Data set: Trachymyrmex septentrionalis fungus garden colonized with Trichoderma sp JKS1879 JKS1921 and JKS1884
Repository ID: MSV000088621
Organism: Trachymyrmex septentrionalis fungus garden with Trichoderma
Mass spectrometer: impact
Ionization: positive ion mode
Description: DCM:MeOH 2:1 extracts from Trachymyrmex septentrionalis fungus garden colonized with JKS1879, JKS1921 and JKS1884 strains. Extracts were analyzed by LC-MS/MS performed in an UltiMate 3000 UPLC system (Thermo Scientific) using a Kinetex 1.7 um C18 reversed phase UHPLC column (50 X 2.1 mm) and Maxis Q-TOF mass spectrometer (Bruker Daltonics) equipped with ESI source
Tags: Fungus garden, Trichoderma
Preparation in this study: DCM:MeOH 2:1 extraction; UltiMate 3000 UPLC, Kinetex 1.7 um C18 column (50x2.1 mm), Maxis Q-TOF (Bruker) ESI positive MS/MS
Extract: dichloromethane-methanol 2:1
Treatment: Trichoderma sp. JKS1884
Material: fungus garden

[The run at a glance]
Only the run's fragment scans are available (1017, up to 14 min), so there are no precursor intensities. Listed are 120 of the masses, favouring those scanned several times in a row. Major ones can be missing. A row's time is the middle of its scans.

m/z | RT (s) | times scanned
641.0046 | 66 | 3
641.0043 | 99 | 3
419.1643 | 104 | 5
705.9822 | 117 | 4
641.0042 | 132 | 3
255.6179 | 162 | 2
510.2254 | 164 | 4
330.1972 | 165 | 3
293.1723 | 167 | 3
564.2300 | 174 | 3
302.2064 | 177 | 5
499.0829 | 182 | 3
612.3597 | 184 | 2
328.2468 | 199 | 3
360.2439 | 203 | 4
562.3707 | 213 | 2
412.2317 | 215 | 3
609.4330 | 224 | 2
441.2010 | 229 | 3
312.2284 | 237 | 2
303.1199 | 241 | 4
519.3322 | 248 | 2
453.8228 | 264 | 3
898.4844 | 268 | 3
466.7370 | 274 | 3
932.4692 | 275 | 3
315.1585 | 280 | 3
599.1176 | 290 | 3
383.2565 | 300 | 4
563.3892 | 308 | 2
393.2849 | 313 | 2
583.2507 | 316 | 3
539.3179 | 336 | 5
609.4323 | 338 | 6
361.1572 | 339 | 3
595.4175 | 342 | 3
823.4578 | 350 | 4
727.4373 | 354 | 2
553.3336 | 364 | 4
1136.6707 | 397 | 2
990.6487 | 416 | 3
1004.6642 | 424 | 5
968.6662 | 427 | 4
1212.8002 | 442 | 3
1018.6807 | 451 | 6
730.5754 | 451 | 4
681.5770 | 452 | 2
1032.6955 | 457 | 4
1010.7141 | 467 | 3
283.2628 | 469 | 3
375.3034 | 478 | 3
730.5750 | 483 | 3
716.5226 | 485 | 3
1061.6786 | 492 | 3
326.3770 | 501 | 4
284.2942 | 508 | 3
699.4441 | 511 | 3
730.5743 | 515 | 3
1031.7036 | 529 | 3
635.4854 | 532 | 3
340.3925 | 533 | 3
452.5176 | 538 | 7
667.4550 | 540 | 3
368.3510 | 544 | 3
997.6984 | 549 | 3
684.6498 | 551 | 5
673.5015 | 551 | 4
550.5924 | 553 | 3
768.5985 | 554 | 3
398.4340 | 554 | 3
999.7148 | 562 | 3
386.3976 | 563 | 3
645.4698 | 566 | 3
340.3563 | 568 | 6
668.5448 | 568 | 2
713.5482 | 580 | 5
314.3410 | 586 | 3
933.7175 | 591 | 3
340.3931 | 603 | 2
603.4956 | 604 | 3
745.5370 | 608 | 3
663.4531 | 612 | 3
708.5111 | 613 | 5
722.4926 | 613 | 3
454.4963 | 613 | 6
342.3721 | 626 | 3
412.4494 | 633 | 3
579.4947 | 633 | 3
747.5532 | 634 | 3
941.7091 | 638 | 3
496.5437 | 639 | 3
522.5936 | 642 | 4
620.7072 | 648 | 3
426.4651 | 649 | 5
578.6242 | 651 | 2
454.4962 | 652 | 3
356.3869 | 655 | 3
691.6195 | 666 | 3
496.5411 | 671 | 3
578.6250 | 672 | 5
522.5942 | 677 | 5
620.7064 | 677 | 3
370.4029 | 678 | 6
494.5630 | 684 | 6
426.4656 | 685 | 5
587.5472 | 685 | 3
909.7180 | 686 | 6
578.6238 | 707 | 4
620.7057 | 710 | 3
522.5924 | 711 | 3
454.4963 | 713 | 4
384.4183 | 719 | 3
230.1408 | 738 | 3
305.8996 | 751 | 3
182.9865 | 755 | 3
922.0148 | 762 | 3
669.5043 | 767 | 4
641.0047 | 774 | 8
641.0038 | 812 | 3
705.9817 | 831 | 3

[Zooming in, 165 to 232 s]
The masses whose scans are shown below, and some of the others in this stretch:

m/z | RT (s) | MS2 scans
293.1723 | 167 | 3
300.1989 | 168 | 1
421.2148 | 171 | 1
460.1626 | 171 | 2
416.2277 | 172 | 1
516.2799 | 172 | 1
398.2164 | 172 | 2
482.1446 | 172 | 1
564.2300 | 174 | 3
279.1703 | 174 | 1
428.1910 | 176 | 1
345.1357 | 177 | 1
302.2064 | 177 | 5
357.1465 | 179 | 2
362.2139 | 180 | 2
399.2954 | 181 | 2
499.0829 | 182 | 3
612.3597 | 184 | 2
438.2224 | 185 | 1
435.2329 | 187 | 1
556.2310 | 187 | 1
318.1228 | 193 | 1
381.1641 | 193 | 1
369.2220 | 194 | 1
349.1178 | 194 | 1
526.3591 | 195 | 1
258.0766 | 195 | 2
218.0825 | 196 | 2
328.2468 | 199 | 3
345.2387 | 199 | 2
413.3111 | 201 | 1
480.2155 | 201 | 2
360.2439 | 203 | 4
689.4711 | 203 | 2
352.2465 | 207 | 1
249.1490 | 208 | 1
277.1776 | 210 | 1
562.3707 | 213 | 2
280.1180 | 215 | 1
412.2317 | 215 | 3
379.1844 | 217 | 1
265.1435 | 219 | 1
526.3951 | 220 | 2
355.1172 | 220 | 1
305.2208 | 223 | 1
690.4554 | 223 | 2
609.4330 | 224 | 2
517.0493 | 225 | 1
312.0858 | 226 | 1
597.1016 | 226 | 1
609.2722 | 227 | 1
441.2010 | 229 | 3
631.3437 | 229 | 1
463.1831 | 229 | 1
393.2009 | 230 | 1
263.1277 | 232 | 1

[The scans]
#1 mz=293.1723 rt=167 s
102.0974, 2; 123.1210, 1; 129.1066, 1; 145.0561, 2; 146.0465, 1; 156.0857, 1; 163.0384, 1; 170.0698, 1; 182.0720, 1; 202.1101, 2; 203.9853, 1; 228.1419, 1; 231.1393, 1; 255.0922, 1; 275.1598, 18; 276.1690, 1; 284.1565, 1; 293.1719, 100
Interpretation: Ion formula probably C15H26NaO4+. This scan alone may not settle the call.

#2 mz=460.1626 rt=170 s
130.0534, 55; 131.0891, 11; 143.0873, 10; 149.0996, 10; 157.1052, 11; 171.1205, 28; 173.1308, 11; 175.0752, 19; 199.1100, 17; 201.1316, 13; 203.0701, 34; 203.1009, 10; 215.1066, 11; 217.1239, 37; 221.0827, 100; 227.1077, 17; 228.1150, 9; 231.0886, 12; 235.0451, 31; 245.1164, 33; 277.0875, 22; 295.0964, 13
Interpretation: Ion formula probably C20H30NO9S+. (p = 0.51).
Peaks: 295.0964: C18H15O4+; 277.0875: C18H13O3+; 231.0886: C10H15O6+; 227.1077: C15H15O2+; 221.0827: C12H13O4+; 217.1239: C14H17O2+; 215.1066: C14H15O2+; 203.0701: C12H11O3+; 201.1316: C11H21OS+; 175.0752: C11H11O2+; 171.1205: C10H19S+; 157.1052: C9H17S+; 149.0996: C7H17OS+; 143.0873: C11H11+; 131.0891: C7H15S+

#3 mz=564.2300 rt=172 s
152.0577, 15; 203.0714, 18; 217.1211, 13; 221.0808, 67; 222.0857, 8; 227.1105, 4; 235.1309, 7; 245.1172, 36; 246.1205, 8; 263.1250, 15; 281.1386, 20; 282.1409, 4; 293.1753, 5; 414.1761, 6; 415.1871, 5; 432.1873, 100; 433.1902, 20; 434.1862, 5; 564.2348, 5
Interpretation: Ion formula probably C25H34N5O10+. (p = 0.79).
Peaks: 564.2348: C25H34N5O10+ (precursor); 414.1761: C19H28NO9+ (C6H6N4O lost); 293.1753: C17H25O4+; 263.1250: C10H19N2O6+; 235.1309: C9H19N2O5+; 217.1211: C9H17N2O4+; 203.0714: C12H11O3+; 152.0577: C5H6N5O+

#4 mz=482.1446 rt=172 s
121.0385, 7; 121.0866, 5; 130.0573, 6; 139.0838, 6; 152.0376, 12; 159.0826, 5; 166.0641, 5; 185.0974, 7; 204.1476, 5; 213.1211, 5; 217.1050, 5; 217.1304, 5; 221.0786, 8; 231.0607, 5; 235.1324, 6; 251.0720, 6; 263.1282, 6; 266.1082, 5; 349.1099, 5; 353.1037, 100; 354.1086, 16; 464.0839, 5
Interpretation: Losses from the precursor: C5H7NO3 to 353.1037.

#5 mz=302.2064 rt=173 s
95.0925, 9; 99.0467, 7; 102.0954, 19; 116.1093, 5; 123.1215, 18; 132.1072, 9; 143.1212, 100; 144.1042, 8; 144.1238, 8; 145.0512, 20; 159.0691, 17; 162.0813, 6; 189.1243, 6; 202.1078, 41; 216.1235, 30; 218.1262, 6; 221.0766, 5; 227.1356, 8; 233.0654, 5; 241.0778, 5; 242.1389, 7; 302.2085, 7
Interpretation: Ion formula C14H28N3O4+; adduct and structure open. This scan alone may not settle the call. Much of the strong signal is not assigned to this ion.

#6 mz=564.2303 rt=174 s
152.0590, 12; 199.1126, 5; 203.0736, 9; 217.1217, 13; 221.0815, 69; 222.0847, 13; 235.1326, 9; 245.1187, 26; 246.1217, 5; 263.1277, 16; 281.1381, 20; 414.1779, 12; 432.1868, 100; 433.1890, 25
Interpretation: Ion formula probably C25H34N5O10+. (p = 0.79).
Peaks: 245.1187: C15H17O3+; 221.0815: C12H13O4+; 217.1217: C12H15N3O+•; 199.1126: C14H15O+; 152.0590: C7H8N2O2+•

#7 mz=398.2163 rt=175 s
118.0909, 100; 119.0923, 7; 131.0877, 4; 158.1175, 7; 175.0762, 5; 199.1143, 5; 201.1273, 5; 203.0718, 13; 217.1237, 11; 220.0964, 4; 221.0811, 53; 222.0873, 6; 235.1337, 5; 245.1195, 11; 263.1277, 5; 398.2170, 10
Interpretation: Ion formula probably C20H32NO7+. Much of the strong signal is not assigned to this ion.

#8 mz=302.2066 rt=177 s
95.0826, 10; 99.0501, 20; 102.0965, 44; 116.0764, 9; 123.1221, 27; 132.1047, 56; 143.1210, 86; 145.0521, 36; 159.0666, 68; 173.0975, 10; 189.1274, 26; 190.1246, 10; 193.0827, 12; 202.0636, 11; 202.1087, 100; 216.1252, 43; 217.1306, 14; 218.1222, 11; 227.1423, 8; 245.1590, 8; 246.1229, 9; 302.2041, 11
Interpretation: Ion C14H28N3O4+, likely [M+H]+ of C14H27N3O4; structure open. This scan alone may not settle the call. (p = 0.77).
Peaks: 216.1252: C10H18NO4+ (C4H10N2 lost); 202.1087: C9H16NO4+ (C5H12N2 lost); 190.1246: C12H16NO+; 189.1274: C13H17O+; 173.0975: C12H13O+; 159.0666: C7H11O4+ (C7H17N3 lost); 145.0521: C9H7NO+•
Chance of each structure for C14H27N3O4 [M+H]+: Gly-Ile-Ile, CCC(C)C(NC(=O)C(NC(=O)CN)C(C)CC)C(=O)O: 11%; Gly-Ile-Leu, CCC(C)C(NC(=O)CN)C(=O)NC(CC(C)C)C(=O)O: 8%; Gly-Leu-Ile, CCC(C)C(NC(=O)C(CC(C)C)NC(=O)CN)C(=O)O: 8%; Gly-Leu-Leu, CC(C)CC(NC(=O)C(CC(C)C)NC(=O)CN)C(=O)O: 4%; Ala-Val-Ile, CCC(C)C(NC(=O)C(NC(=O)C(C)N)C(C)C)C(=O)O: 3%; none of these: 66%

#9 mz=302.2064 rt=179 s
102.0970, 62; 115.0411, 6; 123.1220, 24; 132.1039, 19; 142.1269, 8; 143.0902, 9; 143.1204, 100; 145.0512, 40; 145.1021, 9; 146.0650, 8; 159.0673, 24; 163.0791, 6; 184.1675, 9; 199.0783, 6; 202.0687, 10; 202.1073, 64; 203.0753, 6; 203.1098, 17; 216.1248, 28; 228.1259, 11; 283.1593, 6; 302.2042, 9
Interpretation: Ion formula C14H28N3O4+; adduct and structure open. This scan alone may not settle the call. Much of the strong signal is not assigned to this ion.

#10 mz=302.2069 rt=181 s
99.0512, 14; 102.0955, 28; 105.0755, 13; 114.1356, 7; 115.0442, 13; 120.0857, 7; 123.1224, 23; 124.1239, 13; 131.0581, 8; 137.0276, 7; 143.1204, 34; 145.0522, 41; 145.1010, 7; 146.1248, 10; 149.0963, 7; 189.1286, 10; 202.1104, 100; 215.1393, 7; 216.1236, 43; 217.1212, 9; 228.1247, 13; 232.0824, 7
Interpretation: Ion C14H28N3O4+, likely [M+H]+ of C14H27N3O4; structure open. This scan alone may not settle the call. (p = 0.84).
Peaks: 228.1247: C11H18NO4+ (C3H10N2 lost); 217.1212: C9H17N2O4+ (C5H11N lost); 216.1236: C10H18NO4+ (C4H10N2 lost); 215.1393: C10H19N2O3+ (C4H9NO lost); 202.1104: C12H14N2O+•; 189.1286: C13H17O+; 149.0963: C10H13O+; 145.1010: C11H13+; 145.0522: C9H7NO+•
Chance of each structure for C14H27N3O4 [M+H]+: Gly-Ile-Ile, CCC(C)C(NC(=O)C(NC(=O)CN)C(C)CC)C(=O)O: 11%; Gly-Ile-Leu, CCC(C)C(NC(=O)CN)C(=O)NC(CC(C)C)C(=O)O: 8%; Gly-Leu-Leu, CC(C)CC(NC(=O)C(CC(C)C)NC(=O)CN)C(=O)O: 7%; Gly-Leu-Ile, CCC(C)C(NC(=O)C(CC(C)C)NC(=O)CN)C(=O)O: 6%; Ala-Val-Ile, CCC(C)C(NC(=O)C(NC(=O)C(C)N)C(C)C)C(=O)O: 4%; none of these: 64%

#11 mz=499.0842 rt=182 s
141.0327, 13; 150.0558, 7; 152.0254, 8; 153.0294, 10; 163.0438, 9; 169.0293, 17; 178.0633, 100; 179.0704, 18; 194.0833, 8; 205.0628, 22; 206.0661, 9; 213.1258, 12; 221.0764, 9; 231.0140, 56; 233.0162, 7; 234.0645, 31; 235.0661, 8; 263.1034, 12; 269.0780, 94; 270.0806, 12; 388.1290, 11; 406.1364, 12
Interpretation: Likely calcium adduct ion: CaC16H24N2O12Na+. (p = 0.50)

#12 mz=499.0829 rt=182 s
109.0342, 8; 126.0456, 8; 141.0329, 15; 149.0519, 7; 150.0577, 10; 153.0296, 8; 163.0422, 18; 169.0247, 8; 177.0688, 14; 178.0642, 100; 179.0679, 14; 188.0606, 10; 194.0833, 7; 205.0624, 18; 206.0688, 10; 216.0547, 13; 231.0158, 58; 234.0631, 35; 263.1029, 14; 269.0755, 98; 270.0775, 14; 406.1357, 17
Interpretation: Likely calcium adduct ion: CaC16H24N2O12Na+. (p = 0.50)

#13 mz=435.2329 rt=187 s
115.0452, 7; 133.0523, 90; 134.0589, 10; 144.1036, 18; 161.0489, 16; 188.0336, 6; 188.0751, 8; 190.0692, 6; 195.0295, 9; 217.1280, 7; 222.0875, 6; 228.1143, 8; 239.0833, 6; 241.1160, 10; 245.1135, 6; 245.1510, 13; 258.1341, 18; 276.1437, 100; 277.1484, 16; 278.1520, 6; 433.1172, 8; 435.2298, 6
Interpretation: Small ions: 144.1036 C7H14NO2+.

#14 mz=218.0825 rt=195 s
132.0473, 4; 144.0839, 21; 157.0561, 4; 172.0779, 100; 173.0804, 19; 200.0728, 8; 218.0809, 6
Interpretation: Losses from the precursor: CH2O2 to 172.0779, C2H2O3 to 144.0839. Ranked ion formulas (unconfirmed): C12H12NO3+, score 0.78. The first would be C12H11NO3 as [M+H]+. If C12H12NO3+: fragment formulas: 200.0728 C12H10NO2+, 172.0779 C11H10NO+.

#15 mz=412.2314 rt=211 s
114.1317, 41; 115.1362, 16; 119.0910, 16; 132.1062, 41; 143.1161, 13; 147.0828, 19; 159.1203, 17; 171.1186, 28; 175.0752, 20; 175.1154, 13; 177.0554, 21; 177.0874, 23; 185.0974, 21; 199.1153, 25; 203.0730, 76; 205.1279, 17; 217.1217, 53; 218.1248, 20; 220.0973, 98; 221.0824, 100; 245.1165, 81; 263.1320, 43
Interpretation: Ion formula C21H34NO7+; adduct and structure open.

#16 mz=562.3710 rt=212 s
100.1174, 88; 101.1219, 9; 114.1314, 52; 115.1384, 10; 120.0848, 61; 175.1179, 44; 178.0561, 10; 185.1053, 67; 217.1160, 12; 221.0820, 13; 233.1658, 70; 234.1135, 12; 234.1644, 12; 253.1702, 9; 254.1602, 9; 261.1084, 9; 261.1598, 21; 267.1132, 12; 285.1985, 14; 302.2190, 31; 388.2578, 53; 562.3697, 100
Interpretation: Ion formula probably C28H48N7O5+. (p = 0.69).
Peaks: 562.3697: C28H48N7O5+ (precursor); 388.2578: C17H34N5O5+ (C11H14N2 lost); 302.2190: C13H28N5O3+; 285.1985: C18H25N2O+; 267.1132: C16H15N2O2+; 261.1084: C8H15N5O5+•; 253.1702: C17H21N2+; 234.1644: C15H22O2+•; 234.1135: C13H16NO3+; 233.1658: C14H21N2O+; 185.1053: C7H13N4O2+

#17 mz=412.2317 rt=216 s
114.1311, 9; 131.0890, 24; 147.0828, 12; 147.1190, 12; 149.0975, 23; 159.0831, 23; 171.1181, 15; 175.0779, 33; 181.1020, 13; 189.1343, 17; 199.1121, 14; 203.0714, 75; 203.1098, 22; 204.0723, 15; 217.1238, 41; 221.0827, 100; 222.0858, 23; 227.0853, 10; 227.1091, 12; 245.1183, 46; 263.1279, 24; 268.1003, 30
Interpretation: Ion formula C21H34NO7+; adduct and structure open. This scan alone may not settle the call. (p = 0.92).
Peaks: 263.1279: C15H19O4+ (C6H15NO3 lost); 221.0827: C12H13O4+ (C9H21NO3 lost); 217.1238: C14H17O2+ (C7H17NO5 lost); 203.0714: C12H11O3+; 199.1121: C14H15O+; 181.1020: C14H13+; 171.1181: C13H15+; 149.0975: C10H13O+

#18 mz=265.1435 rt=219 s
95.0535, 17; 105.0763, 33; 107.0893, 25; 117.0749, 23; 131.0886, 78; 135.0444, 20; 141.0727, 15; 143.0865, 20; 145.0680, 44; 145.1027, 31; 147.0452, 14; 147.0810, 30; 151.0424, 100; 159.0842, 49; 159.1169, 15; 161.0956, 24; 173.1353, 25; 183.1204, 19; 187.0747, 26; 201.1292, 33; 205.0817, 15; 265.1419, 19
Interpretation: Ion C15H21O4+, likely [M+H]+ of C15H20O4; structure open. Much of the strong signal is not assigned to this ion.

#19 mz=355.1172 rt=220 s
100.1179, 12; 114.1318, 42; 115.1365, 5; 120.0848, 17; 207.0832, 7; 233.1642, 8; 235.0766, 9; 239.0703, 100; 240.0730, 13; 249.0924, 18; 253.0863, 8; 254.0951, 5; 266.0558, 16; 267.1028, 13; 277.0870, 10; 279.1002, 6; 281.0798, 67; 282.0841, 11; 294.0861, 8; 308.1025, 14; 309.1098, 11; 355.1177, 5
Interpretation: Ion C20H19O6+, likely [M+H]+ of C20H18O6; structure open.

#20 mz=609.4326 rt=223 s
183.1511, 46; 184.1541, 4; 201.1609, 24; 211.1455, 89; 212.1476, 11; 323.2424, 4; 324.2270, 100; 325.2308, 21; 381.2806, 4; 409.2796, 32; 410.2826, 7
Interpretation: Ion C31H57N6O6+, likely [M+H]+ of C31H56N6O6; structure open. (p = 0.82).
Peaks: 409.2796: C16H37N6O6+; 324.2270: C12H30N5O5+; 211.1455: C11H19N2O2+; 201.1609: C10H21N2O2+; 183.1511: C10H19N2O+
Chance of each structure for C31H56N6O6 [M+H]+: CCC(C)C(NC(=O)C1CCCN1)C(=O)NC(CC(C)C)C(=O)NC(C)(C)C(=O)N1CCCC1C(=O)NC(CO)C(C)C: 13%; none of these: 87%

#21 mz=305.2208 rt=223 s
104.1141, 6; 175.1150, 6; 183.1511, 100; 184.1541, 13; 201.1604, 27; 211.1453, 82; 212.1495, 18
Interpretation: Ranked ion formulas (unconfirmed): C18H29N2O2+, score 0.20.

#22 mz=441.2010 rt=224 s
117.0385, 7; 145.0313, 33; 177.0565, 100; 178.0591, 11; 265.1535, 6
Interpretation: [M+H]+ of C24H28N2O6, probably Diferuloyl putrescine, COc1cc(C=CC(=O)NCCCCNC(=O)C=Cc2ccc(O)c(OC)c2)ccc1O. (p = 0.85). Likely class: Cinnamic acids and derivatives.
Peaks: 177.0565: C10H9O3+ feruloyl acylium
Chance of each structure for C24H28N2O6 [M+H]+: Diferuloyl putrescine, COc1cc(C=CC(=O)NCCCCNC(=O)C=Cc2ccc(O)c(OC)c2)ccc1O: 85%; none of these: 15%

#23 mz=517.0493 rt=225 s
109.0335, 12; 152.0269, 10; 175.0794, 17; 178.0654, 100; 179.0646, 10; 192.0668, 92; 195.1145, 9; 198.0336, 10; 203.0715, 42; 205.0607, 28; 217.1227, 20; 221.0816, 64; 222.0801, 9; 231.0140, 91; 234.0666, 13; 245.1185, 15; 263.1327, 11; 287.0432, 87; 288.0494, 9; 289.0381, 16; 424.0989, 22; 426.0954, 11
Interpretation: Ion C20H22ClN2O8S2+, likely [M+H]+ of C20H21ClN2O8S2; structure open. (p = 0.76).
Peaks: 426.0954: C19H21ClNO8+ (CHNS2 lost); 424.0989: C18H20N2O8S+•; 245.1185: C15H17O3+; 222.0801: C8H16NO4S+; 221.0816: C12H13O4+; 217.1227: C14H17O2+; 205.0607: C10H9N2O3+; 203.0715: C12H11O3+; 192.0668: C10H10NO3+; 178.0654: C13H8N+; 175.0794: C8H15O2S+; 152.0269: C8H7ClN+; 109.0335: C3H9O2S+
Chance of each structure for C20H21ClN2O8S2 [M+H]+: COc1ccc(C2SSC34CC5(O)C(Cl)C=CC(O)C5ON3C(=O)C2NC4=O)c(O)c1OC: 41%; COc1cc(C2SSC34CC5(O)C(Cl)C=CC(O)C5ON3C(=O)C2NC4=O)cc(O)c1OC: 7%; COc1cc(OC)c(O)c(C2SSC34CC5(O)C(Cl)C=CC(O)C5ON3C(=O)C2NC4=O)c1: 6%; none of these: 46%

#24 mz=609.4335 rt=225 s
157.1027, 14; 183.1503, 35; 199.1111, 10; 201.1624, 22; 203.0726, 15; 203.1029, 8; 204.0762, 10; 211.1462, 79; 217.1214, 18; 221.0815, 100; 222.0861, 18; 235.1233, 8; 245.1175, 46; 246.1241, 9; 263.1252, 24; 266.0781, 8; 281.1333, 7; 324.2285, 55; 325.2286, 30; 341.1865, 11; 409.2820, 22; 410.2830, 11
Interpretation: Ion C31H57N6O6+, likely [M+H]+ of C31H56N6O6; structure open. This scan alone may not settle the call. (p = 0.77).
Peaks: 410.2830: C22H38N2O5+•; 341.1865: C15H25N4O5+; 325.2286: C21H29N2O+; 281.1333: C22H17+; 266.0781: C11H12N3O5+; 246.1241: C13H16N3O2+; 235.1233: C16H15N2+; 221.0815: C12H13O4+; 217.1214: C10H13N6+; 211.1462: C11H19N2O2+; 203.1029: C8H15N2O4+; 203.0726: C12H11O3+; 201.1624: C10H21N2O2+; 183.1503: C10H19N2O+; 157.1027: C12H13+

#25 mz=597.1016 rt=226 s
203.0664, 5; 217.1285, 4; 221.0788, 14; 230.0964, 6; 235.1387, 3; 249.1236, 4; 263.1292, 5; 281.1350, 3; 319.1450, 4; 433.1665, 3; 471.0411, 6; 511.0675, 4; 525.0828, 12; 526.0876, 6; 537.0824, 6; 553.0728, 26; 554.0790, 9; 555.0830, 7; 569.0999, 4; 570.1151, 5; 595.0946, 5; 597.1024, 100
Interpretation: Losses from the precursor: C2H4O2 to 537.0824.

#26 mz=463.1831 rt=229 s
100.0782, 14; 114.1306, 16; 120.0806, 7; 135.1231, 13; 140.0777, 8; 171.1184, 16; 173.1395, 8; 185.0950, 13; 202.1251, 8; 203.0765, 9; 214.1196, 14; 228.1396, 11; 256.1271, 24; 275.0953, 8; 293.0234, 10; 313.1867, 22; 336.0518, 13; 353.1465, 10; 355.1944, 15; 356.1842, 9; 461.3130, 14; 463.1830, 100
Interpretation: Appears at about the same time as scan 22, and together they fit one molecule, C24H28N2O6, as [M+H]+ there and [M+Na]+ here. [M+Na]+ of C24H28N2O6, probably Diferuloyl putrescine, COc1cc(C=CC(=O)NCCCCNC(=O)C=Cc2ccc(O)c(OC)c2)ccc1O. (p = 0.89). Likely class: Cinnamic acids and derivatives. Another ion of the same compound would help confirm this.
Peaks: 463.1830: C24H28N2NaO6+ (precursor); 355.1944: C22H27O4+ (C2HN2NaO2 lost); 353.1465: C18H22N2NaO4+ (C6H6O2 lost); 336.0518: C16H11NNaO6+ (C8H17N lost); 313.1867: C23H23N+•; 256.1271: C20H16+•; 228.1396: C15H18NO+; 202.1251: C13H16NO+; 185.0950: C11H14NaO+; 171.1184: C13H15+; 120.0806: C8H10N+

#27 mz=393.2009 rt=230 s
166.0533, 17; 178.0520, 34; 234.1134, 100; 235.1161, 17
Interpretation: Ion formula probably C20H29N2O6+. (p = 0.66).
Peaks: 234.1134: C13H16NO3+ (C7H13NO3 lost); 178.0520: C9H8NO3+; 166.0533: C11H6N2+•

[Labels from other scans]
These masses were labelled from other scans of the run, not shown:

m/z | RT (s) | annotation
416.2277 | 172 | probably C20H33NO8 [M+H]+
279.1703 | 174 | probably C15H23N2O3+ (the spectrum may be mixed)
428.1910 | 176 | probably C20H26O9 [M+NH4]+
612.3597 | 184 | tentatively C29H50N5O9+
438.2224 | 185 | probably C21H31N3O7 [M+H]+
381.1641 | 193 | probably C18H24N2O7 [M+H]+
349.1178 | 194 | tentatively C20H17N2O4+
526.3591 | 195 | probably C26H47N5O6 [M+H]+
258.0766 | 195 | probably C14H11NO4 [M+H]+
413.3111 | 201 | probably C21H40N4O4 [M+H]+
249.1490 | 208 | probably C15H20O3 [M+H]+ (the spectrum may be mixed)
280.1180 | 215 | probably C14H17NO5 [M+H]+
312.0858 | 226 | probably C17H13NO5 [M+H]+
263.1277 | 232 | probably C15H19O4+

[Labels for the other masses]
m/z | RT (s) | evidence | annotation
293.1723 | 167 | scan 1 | tentatively C15H26NaO4+
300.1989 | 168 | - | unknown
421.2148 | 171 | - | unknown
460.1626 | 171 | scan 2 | tentatively C20H30NO9S+
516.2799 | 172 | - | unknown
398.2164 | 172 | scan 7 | tentatively C20H32NO7+ (the spectrum may be mixed)
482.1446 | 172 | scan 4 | unknown
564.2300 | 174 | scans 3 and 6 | tentatively C25H34N5O10+
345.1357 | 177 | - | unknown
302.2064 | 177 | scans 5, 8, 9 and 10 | probably C14H27N3O4 [M+H]+
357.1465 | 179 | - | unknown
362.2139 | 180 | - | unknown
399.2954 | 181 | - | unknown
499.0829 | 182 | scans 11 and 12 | probably a calcium adduct ion
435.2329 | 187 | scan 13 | unknown
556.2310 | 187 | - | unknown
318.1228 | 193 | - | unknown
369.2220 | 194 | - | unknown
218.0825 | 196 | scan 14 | unknown
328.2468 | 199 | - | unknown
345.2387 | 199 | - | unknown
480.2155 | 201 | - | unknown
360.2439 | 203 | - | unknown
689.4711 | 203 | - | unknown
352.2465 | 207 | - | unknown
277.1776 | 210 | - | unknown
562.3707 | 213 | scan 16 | tentatively C28H48N7O5+
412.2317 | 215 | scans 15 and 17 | probably C21H34NO7+
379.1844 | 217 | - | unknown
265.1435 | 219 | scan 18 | probably C15H20O4 [M+H]+ (the spectrum may be mixed)
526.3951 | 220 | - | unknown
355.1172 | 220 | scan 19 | probably C20H18O6 [M+H]+
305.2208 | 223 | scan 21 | unknown
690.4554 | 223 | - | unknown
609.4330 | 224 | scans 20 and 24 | probably C31H56N6O6 [M+H]+
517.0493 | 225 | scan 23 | probably C20H21ClN2O8S2 [M+H]+
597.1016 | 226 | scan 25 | unknown
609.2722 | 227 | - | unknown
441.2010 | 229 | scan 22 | likely Diferuloyl putrescine, C24H28N2O6 [M+H]+
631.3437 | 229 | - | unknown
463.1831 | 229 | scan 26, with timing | probably [M+Na]+ of the molecule that gives 441.2010 (likely Diferuloyl putrescine)
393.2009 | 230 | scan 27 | tentatively C20H29N2O6+

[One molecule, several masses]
- At 229 s, 2 masses probably come from one molecule, likely Diferuloyl putrescine (C24H28N2O6): 441.2010 [M+H]+ and 463.1831 [M+Na]+.